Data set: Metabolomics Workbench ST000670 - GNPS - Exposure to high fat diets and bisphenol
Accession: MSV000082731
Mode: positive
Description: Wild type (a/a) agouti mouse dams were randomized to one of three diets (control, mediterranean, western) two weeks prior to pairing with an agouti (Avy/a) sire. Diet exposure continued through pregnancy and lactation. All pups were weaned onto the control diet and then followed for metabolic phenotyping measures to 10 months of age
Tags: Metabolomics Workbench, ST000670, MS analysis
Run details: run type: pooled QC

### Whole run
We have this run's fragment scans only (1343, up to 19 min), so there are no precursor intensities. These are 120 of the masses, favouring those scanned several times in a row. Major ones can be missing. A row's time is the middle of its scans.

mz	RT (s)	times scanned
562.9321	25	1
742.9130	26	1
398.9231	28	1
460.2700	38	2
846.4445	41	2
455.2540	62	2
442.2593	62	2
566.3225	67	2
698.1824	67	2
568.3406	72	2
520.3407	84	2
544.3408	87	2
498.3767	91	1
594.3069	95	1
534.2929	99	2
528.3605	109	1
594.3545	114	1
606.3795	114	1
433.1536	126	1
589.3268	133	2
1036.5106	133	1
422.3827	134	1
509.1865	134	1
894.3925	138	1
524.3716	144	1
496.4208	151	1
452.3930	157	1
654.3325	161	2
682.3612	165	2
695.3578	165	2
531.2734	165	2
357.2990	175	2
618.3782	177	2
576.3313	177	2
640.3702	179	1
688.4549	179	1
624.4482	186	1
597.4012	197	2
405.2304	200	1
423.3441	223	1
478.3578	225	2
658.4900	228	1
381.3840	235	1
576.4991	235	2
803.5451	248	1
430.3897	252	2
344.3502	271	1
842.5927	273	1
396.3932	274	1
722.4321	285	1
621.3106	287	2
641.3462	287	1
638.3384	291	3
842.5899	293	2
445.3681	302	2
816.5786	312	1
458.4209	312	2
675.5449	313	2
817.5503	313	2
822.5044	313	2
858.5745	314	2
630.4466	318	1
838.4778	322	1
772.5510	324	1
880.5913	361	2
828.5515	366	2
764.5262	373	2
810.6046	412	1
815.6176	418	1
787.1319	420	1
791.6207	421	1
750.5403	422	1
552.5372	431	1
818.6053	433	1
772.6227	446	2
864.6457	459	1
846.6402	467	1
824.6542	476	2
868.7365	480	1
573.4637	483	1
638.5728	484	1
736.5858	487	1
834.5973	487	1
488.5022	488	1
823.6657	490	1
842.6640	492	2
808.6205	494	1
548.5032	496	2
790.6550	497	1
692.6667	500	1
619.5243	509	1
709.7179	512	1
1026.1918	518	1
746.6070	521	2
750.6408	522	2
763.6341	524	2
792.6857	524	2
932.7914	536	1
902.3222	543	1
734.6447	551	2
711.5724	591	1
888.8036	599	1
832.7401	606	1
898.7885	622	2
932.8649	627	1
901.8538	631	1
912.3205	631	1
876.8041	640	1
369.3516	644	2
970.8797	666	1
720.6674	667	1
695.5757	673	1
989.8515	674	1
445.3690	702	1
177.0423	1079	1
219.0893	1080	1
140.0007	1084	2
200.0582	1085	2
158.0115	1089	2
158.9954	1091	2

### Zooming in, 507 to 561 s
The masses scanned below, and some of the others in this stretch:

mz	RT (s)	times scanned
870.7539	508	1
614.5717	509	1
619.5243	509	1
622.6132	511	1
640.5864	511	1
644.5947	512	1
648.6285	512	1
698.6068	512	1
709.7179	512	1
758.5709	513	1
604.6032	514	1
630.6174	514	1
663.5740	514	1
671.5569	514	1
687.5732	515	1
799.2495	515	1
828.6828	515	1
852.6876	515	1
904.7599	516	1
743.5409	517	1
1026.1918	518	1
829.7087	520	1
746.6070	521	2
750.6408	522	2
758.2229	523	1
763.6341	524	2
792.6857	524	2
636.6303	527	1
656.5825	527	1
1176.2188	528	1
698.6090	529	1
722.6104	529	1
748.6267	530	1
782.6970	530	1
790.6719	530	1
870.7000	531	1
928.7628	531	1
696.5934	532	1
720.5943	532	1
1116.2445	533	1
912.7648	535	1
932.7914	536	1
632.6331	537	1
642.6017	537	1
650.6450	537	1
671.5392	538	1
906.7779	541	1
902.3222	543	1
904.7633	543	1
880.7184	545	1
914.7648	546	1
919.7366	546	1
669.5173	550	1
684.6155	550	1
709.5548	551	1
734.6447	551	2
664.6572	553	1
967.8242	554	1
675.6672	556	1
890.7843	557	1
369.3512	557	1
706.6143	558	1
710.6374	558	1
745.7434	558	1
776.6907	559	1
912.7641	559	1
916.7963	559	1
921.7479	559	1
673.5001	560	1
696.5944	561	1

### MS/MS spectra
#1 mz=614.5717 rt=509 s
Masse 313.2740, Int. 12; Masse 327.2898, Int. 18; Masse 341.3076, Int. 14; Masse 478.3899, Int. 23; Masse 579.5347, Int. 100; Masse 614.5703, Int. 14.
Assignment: Tentative composition C37H76NO5+.
Assigned peaks: 614.5703 C37H76NO5+ precursor; 579.5347 C37H71O4+; 341.3076 C21H41O3+; 327.2898 C20H39O3+; 313.2740 C19H37O3+

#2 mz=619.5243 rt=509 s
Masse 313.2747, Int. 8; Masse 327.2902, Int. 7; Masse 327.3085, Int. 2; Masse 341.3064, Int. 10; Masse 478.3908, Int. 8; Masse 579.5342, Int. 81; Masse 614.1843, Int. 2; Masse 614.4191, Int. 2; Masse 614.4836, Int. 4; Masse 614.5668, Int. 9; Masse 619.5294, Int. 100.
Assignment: Tentative composition C37H72NaO5+.
Assigned peaks: 619.5294 C37H72NaO5+ precursor; 341.3064 C21H41O3+; 327.2902 C20H39O3+; 313.2747 C19H37O3+

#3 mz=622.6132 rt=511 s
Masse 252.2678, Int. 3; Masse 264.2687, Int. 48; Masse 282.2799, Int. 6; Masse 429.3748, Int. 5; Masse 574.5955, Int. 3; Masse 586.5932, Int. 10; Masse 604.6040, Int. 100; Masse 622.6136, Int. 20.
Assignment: Cer 18:1;O2/22:0, C40H79NO3, [M+H]+; ceramide by its class-specific fragments.
Assigned peaks: 622.6136 C40H80NO3+ precursor; 604.6040 C40H78NO2+; 586.5932 C40H76NO+; 282.2799 C18H36NO+; 264.2687 C18H34N+

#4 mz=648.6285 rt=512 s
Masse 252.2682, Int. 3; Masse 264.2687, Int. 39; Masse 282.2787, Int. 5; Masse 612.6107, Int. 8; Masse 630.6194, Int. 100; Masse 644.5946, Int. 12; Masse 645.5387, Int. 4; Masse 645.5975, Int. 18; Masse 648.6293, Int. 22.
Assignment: Lipid: Cer 18:1;O2/24:1 (C42H81NO3, [M+H]+). Double-bond positions are not determined.
Assigned peaks: 648.6293 C42H82NO3+ precursor; 630.6194 C42H80NO2+; 612.6107 C42H78NO+; 282.2787 C18H36NO+; 264.2687 C18H34N+

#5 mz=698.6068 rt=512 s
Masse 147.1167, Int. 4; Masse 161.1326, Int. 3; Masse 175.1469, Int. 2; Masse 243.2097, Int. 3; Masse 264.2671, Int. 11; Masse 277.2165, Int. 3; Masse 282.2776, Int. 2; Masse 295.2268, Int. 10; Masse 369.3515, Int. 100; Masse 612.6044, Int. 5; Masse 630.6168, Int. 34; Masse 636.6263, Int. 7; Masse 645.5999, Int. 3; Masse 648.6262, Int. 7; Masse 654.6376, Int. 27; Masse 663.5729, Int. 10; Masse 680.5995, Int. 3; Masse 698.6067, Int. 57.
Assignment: The ion is C45H80NO4+. Confidence 0.95.
Assigned peaks: 698.6067 C45H80NO4+ precursor; 663.5729 C45H75O3+; 369.3515 C27H45+; 295.2268 C18H31O3+; 264.2671 C18H34N+; 147.1167 C11H15+

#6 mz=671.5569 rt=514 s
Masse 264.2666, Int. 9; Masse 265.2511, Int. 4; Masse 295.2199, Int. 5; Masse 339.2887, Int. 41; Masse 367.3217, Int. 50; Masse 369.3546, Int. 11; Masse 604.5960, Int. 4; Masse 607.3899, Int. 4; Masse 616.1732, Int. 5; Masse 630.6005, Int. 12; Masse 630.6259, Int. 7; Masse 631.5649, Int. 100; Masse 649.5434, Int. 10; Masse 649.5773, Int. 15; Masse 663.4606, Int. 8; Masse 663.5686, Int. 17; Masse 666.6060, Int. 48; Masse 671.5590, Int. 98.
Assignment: Tentative composition C41H76NaO5+.
Assigned peaks: 671.5590 C41H76NaO5+ precursor; 369.3546 C27H45+; 367.3217 C23H43O3+

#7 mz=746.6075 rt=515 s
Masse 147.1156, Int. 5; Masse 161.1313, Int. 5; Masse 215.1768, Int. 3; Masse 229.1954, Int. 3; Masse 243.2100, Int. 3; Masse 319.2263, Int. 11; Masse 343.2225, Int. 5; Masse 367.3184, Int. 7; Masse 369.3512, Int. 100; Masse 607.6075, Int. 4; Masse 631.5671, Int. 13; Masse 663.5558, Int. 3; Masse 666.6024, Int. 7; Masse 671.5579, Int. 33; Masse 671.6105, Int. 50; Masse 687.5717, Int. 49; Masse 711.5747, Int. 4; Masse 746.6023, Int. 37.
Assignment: Formula candidates: C42H85NO7P+ 0.81. If right, neutral C42H84NO7P, [M+H]+. If C42H85NO7P+: assigned product ions: 687.5717 C40H80O6P+, 671.6105 C41H84O4P+, 631.5671 C41H75O4+, 607.6075 C40H79O3+, 369.3512 C27H45+, 367.3184 C23H43O3+, 343.2225 C15H36O6P+, 319.2263 C20H31O3+, 161.1313 C12H17+, 147.1156 C11H15+. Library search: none.

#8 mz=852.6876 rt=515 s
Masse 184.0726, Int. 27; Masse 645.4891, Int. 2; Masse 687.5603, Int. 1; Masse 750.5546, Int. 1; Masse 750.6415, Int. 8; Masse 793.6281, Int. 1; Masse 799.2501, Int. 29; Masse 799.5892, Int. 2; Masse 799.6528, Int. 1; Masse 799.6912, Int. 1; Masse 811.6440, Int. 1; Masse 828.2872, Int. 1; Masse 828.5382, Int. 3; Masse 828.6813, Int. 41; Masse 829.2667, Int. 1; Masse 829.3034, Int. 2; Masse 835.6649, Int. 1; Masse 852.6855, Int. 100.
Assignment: Lipid: PC O-42:4 (C50H94NO7P, [M+H]+).
Assigned peaks: 852.6855 C50H95NO7P+ precursor; 645.4891 C36H70O7P+; 184.0726 C5H15NO4P+

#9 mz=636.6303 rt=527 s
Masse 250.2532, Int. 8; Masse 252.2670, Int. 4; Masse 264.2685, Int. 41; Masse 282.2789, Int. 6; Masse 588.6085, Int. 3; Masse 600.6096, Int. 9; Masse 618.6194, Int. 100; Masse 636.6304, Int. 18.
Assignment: The fragments point to ceramide: Cer 18:1;O2/23:0, C41H81NO3, [M+H]+. Double-bond positions are not determined.
Assigned peaks: 636.6304 C41H82NO3+ precursor; 618.6194 C41H80NO2+; 600.6096 C41H78NO+; 282.2789 C18H36NO+; 264.2685 C18H34N+; 252.2670 C17H34N+; 250.2532 C17H32N+

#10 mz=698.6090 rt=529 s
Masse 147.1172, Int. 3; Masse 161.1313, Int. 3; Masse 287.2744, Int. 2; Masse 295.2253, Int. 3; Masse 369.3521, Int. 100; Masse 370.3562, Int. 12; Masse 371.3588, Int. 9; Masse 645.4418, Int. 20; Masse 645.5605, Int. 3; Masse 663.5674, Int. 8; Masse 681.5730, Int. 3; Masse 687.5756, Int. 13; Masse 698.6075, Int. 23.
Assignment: Likely formula C45H76O4 ([M+NH4]+, ion C45H80NO4+). Confidence 0.91.
Assigned peaks: 698.6075 C45H80NO4+ precursor; 663.5674 C45H75O3+; 369.3521 C27H45+

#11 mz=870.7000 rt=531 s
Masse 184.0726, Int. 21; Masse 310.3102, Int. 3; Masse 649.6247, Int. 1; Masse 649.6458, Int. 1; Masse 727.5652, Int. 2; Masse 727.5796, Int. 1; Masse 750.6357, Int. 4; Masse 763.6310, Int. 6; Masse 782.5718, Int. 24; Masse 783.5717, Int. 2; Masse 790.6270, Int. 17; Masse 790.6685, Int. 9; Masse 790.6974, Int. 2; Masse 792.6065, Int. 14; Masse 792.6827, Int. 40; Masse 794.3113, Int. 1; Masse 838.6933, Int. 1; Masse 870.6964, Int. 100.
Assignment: Level 3: PC 42:2 | C50H96NO8P | [M+H]+. Only the total of carbons and double bonds is known.
Assigned peaks: 870.6964 C50H97NO8P+ precursor; 790.6685 C45H93NO7P+; 790.6270 C44H89NO8P+; 310.3102 C20H40NO+; 184.0726 C5H15NO4P+

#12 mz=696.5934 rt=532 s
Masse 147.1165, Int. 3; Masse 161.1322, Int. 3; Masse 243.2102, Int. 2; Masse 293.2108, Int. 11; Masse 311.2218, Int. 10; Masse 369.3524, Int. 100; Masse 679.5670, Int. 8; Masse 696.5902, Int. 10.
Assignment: Likely formula C45H74O4 ([M+NH4]+, ion C45H78NO4+). Confidence 0.99. Likely class: Steroids and steroid derivatives.
Assigned peaks: 696.5902 C45H78NO4+ precursor; 679.5670 C45H75O4+; 369.3524 C27H45+; 311.2218 C18H31O4+; 293.2108 C18H29O3+

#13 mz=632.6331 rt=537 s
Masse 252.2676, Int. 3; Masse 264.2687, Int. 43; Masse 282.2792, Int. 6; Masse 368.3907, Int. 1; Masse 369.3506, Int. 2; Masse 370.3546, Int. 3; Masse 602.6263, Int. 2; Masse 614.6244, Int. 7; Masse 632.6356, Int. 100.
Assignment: The ion is C42H82NO2+. Confidence 1.00. Likely class: Sphingolipids.
Assigned peaks: 632.6356 C42H82NO2+ precursor; 614.6244 C42H80NO+; 602.6263 C41H80NO+; 282.2792 C18H36NO+; 264.2687 C18H34N+; 252.2676 C17H34N+

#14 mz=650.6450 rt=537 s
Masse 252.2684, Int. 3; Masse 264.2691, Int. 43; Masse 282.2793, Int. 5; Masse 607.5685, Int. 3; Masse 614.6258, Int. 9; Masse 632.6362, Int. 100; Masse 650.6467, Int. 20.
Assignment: Level 3: Cer 18:1;O2/24:0 | C42H83NO3 | [M+H]+.
Assigned peaks: 650.6467 C42H84NO3+ precursor; 632.6362 C42H82NO2+; 614.6258 C42H80NO+; 282.2793 C18H36NO+; 264.2691 C18H34N+

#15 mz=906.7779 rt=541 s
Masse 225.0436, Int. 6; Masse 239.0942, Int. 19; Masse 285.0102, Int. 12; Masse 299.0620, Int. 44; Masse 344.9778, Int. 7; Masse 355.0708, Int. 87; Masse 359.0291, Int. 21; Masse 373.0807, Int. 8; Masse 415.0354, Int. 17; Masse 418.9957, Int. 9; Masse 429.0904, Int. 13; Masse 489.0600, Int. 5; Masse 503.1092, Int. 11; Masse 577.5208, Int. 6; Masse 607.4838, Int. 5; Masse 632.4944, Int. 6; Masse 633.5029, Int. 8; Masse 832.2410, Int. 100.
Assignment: The ion is C55H104NO8+. A better scan would help confirm this.

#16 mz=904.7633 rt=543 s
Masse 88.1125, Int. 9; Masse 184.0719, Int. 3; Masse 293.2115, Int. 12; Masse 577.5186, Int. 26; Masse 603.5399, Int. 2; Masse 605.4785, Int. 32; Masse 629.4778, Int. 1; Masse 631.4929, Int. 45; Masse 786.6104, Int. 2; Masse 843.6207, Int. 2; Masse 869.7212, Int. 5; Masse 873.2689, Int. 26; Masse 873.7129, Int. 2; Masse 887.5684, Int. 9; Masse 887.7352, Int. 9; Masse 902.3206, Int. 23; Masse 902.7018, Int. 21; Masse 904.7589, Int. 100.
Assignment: Tentative composition C55H102NO8+.
Assigned peaks: 904.7589 C55H102NO8+ precursor; 887.7352 C55H99O8+; 873.7129 C54H97O8+; 869.7212 C55H97O7+; 631.4929 C39H67O6+; 605.4785 C37H65O6+; 577.5186 C37H69O4+; 293.2115 C18H29O3+

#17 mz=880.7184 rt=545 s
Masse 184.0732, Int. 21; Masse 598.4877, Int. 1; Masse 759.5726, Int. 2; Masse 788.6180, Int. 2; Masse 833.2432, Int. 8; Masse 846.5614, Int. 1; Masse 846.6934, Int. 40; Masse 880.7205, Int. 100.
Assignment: ether phosphatidylcholine; PC O-44:4; C52H98NO7P; [M+H]+.
Assigned peaks: 880.7205 C52H99NO7P+ precursor; 184.0732 C5H15NO4P+

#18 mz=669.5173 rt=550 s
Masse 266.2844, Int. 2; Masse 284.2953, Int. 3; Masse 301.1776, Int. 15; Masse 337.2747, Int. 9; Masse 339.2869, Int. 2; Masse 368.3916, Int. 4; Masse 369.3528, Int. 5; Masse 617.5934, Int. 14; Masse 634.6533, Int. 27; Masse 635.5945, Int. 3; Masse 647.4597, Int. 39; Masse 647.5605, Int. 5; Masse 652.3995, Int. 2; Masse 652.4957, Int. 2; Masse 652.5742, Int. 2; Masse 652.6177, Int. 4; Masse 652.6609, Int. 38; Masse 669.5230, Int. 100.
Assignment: Tentative composition C44H70NaO3+. This ion alone may not settle the call. Much of the strong signal is not assigned to this ion.

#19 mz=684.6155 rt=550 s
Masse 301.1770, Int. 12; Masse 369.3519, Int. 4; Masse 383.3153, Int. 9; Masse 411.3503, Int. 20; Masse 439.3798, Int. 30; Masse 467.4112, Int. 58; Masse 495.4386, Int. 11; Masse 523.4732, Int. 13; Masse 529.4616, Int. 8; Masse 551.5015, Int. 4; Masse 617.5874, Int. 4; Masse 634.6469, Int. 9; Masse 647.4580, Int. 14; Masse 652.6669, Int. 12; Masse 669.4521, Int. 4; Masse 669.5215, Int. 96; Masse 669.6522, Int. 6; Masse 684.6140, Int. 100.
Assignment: [M+NH4]+ of TG 38:0, C41H78O6 (rule-based lipid annotation). Sum composition; the individual chains are not resolved.
Assigned peaks: 684.6140 C41H82NO6+ precursor; 551.5015 C35H67O4+; 523.4732 C33H63O4+; 495.4386 C31H59O4+; 467.4112 C29H55O4+; 439.3798 C27H51O4+; 411.3503 C25H47O4+; 383.3153 C23H43O4+; 369.3519 C27H45+

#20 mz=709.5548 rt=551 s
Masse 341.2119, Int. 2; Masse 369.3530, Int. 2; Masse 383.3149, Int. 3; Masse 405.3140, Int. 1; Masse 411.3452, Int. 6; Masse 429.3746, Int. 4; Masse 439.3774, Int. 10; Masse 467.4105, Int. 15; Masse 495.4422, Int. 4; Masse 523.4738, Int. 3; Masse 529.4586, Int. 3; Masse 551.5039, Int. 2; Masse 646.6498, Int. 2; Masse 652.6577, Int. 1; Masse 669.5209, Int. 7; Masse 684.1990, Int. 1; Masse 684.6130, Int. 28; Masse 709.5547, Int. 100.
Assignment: Tentative composition C47H74NaO3+. This ion alone may not settle the call.

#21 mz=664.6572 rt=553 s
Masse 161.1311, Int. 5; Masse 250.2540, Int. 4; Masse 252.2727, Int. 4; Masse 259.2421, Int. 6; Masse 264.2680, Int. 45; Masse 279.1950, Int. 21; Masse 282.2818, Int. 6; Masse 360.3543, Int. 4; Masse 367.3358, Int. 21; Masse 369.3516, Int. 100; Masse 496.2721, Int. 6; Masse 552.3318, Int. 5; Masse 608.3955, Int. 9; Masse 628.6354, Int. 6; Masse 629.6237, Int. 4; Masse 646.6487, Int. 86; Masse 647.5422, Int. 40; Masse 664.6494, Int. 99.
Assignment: Lipid: Cer 18:1;O2/25:0 (C43H85NO3, [M+H]+).
Assigned peaks: 646.6487 C43H84NO2+; 628.6354 C43H82NO+; 264.2680 C18H34N+; 259.2421 C19H31+

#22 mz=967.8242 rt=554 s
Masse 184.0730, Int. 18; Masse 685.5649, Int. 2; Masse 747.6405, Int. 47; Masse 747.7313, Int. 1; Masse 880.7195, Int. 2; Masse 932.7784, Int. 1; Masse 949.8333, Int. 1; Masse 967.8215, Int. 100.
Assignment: Tentative composition C57H112N2O7P+.
Assigned peaks: 967.8215 C57H112N2O7P+ precursor; 880.7195 C52H99NO7P+; 685.5649 C39H78N2O5P+; 184.0730 C5H15NO4P+

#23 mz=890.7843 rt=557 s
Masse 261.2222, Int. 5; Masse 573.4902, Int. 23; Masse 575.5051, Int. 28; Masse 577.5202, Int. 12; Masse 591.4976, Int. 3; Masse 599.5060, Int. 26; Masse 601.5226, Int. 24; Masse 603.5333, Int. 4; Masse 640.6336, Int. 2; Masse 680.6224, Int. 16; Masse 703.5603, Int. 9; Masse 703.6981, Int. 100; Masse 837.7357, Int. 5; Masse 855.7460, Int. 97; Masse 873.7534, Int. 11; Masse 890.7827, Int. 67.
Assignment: Tentative composition C55H104NO7+.
Assigned peaks: 890.7827 C55H104NO7+ precursor; 873.7534 C55H101O7+; 855.7460 C55H99O6+; 837.7357 C55H97O5+; 703.6981 C47H91O3+; 680.6224 C42H82NO5+; 603.5333 C39H71O4+; 601.5226 C39H69O4+; 577.5202 C37H69O4+; 575.5051 C37H67O4+; 573.4902 C37H65O4+; 261.2222 C18H29O+

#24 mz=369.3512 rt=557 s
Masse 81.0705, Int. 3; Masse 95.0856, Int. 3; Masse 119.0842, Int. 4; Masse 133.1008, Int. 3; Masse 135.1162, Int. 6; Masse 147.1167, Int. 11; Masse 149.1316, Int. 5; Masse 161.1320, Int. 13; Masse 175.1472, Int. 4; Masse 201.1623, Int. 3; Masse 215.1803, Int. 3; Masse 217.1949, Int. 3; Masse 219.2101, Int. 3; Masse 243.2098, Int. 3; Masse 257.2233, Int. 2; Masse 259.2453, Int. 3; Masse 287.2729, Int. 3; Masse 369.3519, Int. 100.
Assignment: The ion is C27H45+. Confidence 1.00.
Assigned peaks: 369.3519 C27H45+ precursor; 287.2729 C21H35+; 243.2098 C18H27+; 219.2101 C16H27+; 217.1949 C16H25+; 215.1803 C16H23+; 201.1623 C15H21+; 175.1472 C13H19+; 161.1320 C12H17+; 149.1316 C11H17+; 147.1167 C11H15+; 135.1162 C10H15+; 133.1008 C10H13+; 95.0856 C7H11+; 81.0705 C6H9+

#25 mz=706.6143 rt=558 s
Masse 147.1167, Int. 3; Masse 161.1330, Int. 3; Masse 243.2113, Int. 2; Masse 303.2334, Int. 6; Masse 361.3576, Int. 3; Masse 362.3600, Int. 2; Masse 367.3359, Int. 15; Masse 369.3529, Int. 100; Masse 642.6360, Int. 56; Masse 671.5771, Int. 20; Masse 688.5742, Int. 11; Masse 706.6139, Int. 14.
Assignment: Lipid CE 20:4;O (C47H76O3, [M+NH4]+); chains and positions are not fixed. Confidence 0.94.
Assigned peaks: 706.6139 C47H80NO3+ precursor; 671.5771 C47H75O2+; 369.3529 C27H45+; 367.3359 C27H43+; 303.2334 C20H31O2+

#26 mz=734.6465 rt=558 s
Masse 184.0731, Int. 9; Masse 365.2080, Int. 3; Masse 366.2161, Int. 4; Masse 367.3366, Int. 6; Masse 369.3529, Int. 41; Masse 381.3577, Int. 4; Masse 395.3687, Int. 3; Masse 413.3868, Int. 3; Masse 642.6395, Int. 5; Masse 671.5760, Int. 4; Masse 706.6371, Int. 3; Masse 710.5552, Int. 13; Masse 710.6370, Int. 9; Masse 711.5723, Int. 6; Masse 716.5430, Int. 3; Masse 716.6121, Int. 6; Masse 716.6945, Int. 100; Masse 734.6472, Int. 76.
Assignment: The ion is C49H84NO3+. A better scan would help confirm this.

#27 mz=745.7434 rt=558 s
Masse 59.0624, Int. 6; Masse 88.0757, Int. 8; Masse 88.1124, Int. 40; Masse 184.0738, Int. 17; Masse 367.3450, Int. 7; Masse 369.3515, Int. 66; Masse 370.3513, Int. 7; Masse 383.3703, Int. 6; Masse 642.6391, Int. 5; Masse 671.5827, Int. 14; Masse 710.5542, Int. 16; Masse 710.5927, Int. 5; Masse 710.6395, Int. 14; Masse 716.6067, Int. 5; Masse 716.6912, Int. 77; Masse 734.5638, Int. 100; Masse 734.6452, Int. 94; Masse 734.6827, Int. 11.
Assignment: Small ions: 88.1124 C5H14N+, 88.0757 C4H10NO+. No formula scored well. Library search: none.

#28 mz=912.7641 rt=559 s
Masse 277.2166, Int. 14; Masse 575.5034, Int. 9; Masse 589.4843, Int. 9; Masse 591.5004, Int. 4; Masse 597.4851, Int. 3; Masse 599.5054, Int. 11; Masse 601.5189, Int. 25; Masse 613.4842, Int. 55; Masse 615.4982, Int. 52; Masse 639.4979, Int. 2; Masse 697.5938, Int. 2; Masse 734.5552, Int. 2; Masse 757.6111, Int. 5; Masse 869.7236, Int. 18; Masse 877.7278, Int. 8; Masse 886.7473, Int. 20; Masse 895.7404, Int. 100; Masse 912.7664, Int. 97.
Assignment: Tentative composition C57H102NO7+.
Assigned peaks: 912.7664 C57H102NO7+ precursor; 895.7404 C57H99O7+; 886.7473 C55H100NO7+; 877.7278 C57H97O6+; 869.7236 C55H97O7+; 615.4982 C39H67O5+; 613.4842 C39H65O5+; 601.5189 C39H69O4+; 599.5054 C39H67O4+; 589.4843 C37H65O5+; 575.5034 C37H67O4+; 277.2166 C18H29O2+

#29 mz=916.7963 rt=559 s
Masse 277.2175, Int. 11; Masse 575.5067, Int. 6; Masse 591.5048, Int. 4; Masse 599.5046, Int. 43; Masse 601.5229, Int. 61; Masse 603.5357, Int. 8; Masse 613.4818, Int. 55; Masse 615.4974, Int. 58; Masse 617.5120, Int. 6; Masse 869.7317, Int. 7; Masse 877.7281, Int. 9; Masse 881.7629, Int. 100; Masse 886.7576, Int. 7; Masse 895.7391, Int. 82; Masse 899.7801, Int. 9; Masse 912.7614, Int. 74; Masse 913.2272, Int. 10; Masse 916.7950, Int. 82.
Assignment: Tentative composition C57H106NO7+.
Assigned peaks: 916.7950 C57H106NO7+ precursor; 881.7629 C57H101O6+; 617.5120 C39H69O5+; 615.4974 C39H67O5+; 603.5357 C39H71O4+; 601.5229 C39H69O4+; 599.5046 C39H67O4+; 575.5067 C37H67O4+; 277.2175 C18H29O2+

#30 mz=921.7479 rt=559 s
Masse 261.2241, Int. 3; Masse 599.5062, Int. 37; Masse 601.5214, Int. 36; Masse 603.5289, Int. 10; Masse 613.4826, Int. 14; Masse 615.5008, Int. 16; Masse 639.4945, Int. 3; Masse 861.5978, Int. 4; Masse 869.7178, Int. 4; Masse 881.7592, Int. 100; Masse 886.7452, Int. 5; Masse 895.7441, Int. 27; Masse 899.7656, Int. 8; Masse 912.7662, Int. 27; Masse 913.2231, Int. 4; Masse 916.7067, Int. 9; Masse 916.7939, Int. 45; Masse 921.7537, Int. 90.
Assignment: Tentative composition C57H102NaO7+.

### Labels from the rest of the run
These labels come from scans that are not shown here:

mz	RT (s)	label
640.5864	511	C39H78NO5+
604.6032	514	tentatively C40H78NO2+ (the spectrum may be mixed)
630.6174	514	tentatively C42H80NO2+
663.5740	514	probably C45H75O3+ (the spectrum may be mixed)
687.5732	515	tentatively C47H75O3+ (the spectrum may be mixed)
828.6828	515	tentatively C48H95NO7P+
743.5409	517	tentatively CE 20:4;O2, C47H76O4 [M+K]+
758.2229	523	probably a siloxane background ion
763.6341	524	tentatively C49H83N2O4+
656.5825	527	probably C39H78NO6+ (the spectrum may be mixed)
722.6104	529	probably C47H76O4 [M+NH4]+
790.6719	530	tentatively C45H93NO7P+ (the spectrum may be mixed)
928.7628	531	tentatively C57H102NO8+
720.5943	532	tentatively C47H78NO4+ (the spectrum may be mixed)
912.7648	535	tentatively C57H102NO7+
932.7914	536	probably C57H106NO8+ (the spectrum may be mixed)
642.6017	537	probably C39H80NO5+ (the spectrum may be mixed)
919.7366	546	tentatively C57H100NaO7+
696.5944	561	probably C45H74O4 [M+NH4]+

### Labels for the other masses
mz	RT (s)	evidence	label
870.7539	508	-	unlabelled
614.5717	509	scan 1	tentatively C37H76NO5+
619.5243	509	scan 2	tentatively C37H72NaO5+
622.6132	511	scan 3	Cer 18:1;O2/22:0, C40H79NO3 [M+H]+
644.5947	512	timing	probably [M+Na]+ of the molecule that gives 622.6132 (Cer 18:1;O2/22:0)
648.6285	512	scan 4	Cer 18:1;O2/24:1, C42H81NO3 [M+H]+
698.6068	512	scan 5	C45H80NO4+
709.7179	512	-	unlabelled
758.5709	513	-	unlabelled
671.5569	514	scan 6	tentatively C41H76NaO5+
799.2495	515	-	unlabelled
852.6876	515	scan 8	PC O-42:4, C50H94NO7P [M+H]+
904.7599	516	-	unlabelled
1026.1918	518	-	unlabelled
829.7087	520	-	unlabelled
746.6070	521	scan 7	unlabelled
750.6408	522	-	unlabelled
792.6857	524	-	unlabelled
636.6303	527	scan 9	Cer 18:1;O2/23:0, C41H81NO3 [M+H]+
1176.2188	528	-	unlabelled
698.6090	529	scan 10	probably C45H76O4 [M+NH4]+
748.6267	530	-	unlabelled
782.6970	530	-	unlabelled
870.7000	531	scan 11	PC 42:2, C50H96NO8P [M+H]+
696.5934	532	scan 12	probably C45H74O4 [M+NH4]+
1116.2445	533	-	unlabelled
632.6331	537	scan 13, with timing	probably [M+H-H2O]+ of the molecule that gives 650.6450 (Cer 18:1;O2/24:0)
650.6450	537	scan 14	Cer 18:1;O2/24:0, C42H83NO3 [M+H]+
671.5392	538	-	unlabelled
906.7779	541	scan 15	probably C55H104NO8+
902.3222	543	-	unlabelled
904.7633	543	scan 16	tentatively C55H102NO8+
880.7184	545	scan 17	PC O-44:4, C52H98NO7P [M+H]+
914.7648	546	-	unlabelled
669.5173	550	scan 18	tentatively C44H70NaO3+ (the spectrum may be mixed)
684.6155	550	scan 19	TG 38:0, C41H78O6 [M+NH4]+
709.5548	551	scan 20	tentatively C47H74NaO3+
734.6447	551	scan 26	probably C49H84NO3+
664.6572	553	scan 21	Cer 18:1;O2/25:0, C43H85NO3 [M+H]+
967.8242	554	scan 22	tentatively C57H112N2O7P+
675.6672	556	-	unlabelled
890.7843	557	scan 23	tentatively C55H104NO7+
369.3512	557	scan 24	C27H45+
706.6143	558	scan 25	CE 20:4;O, C47H76O3 [M+NH4]+
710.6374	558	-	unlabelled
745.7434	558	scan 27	unlabelled
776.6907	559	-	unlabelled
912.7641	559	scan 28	tentatively C57H102NO7+
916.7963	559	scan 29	tentatively C57H106NO7+
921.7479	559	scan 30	tentatively C57H102NaO7+
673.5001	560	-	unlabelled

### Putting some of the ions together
- At 511 s, 2 masses probably come from one molecule, Cer 18:1;O2/22:0 (C40H79NO3): 622.6132 [M+H]+ and 644.5947 [M+Na]+.
- At 537 s, 2 masses probably come from one molecule, Cer 18:1;O2/24:0 (C42H83NO3): 650.6450 [M+H]+ and 632.6331 [M+H-H2O]+.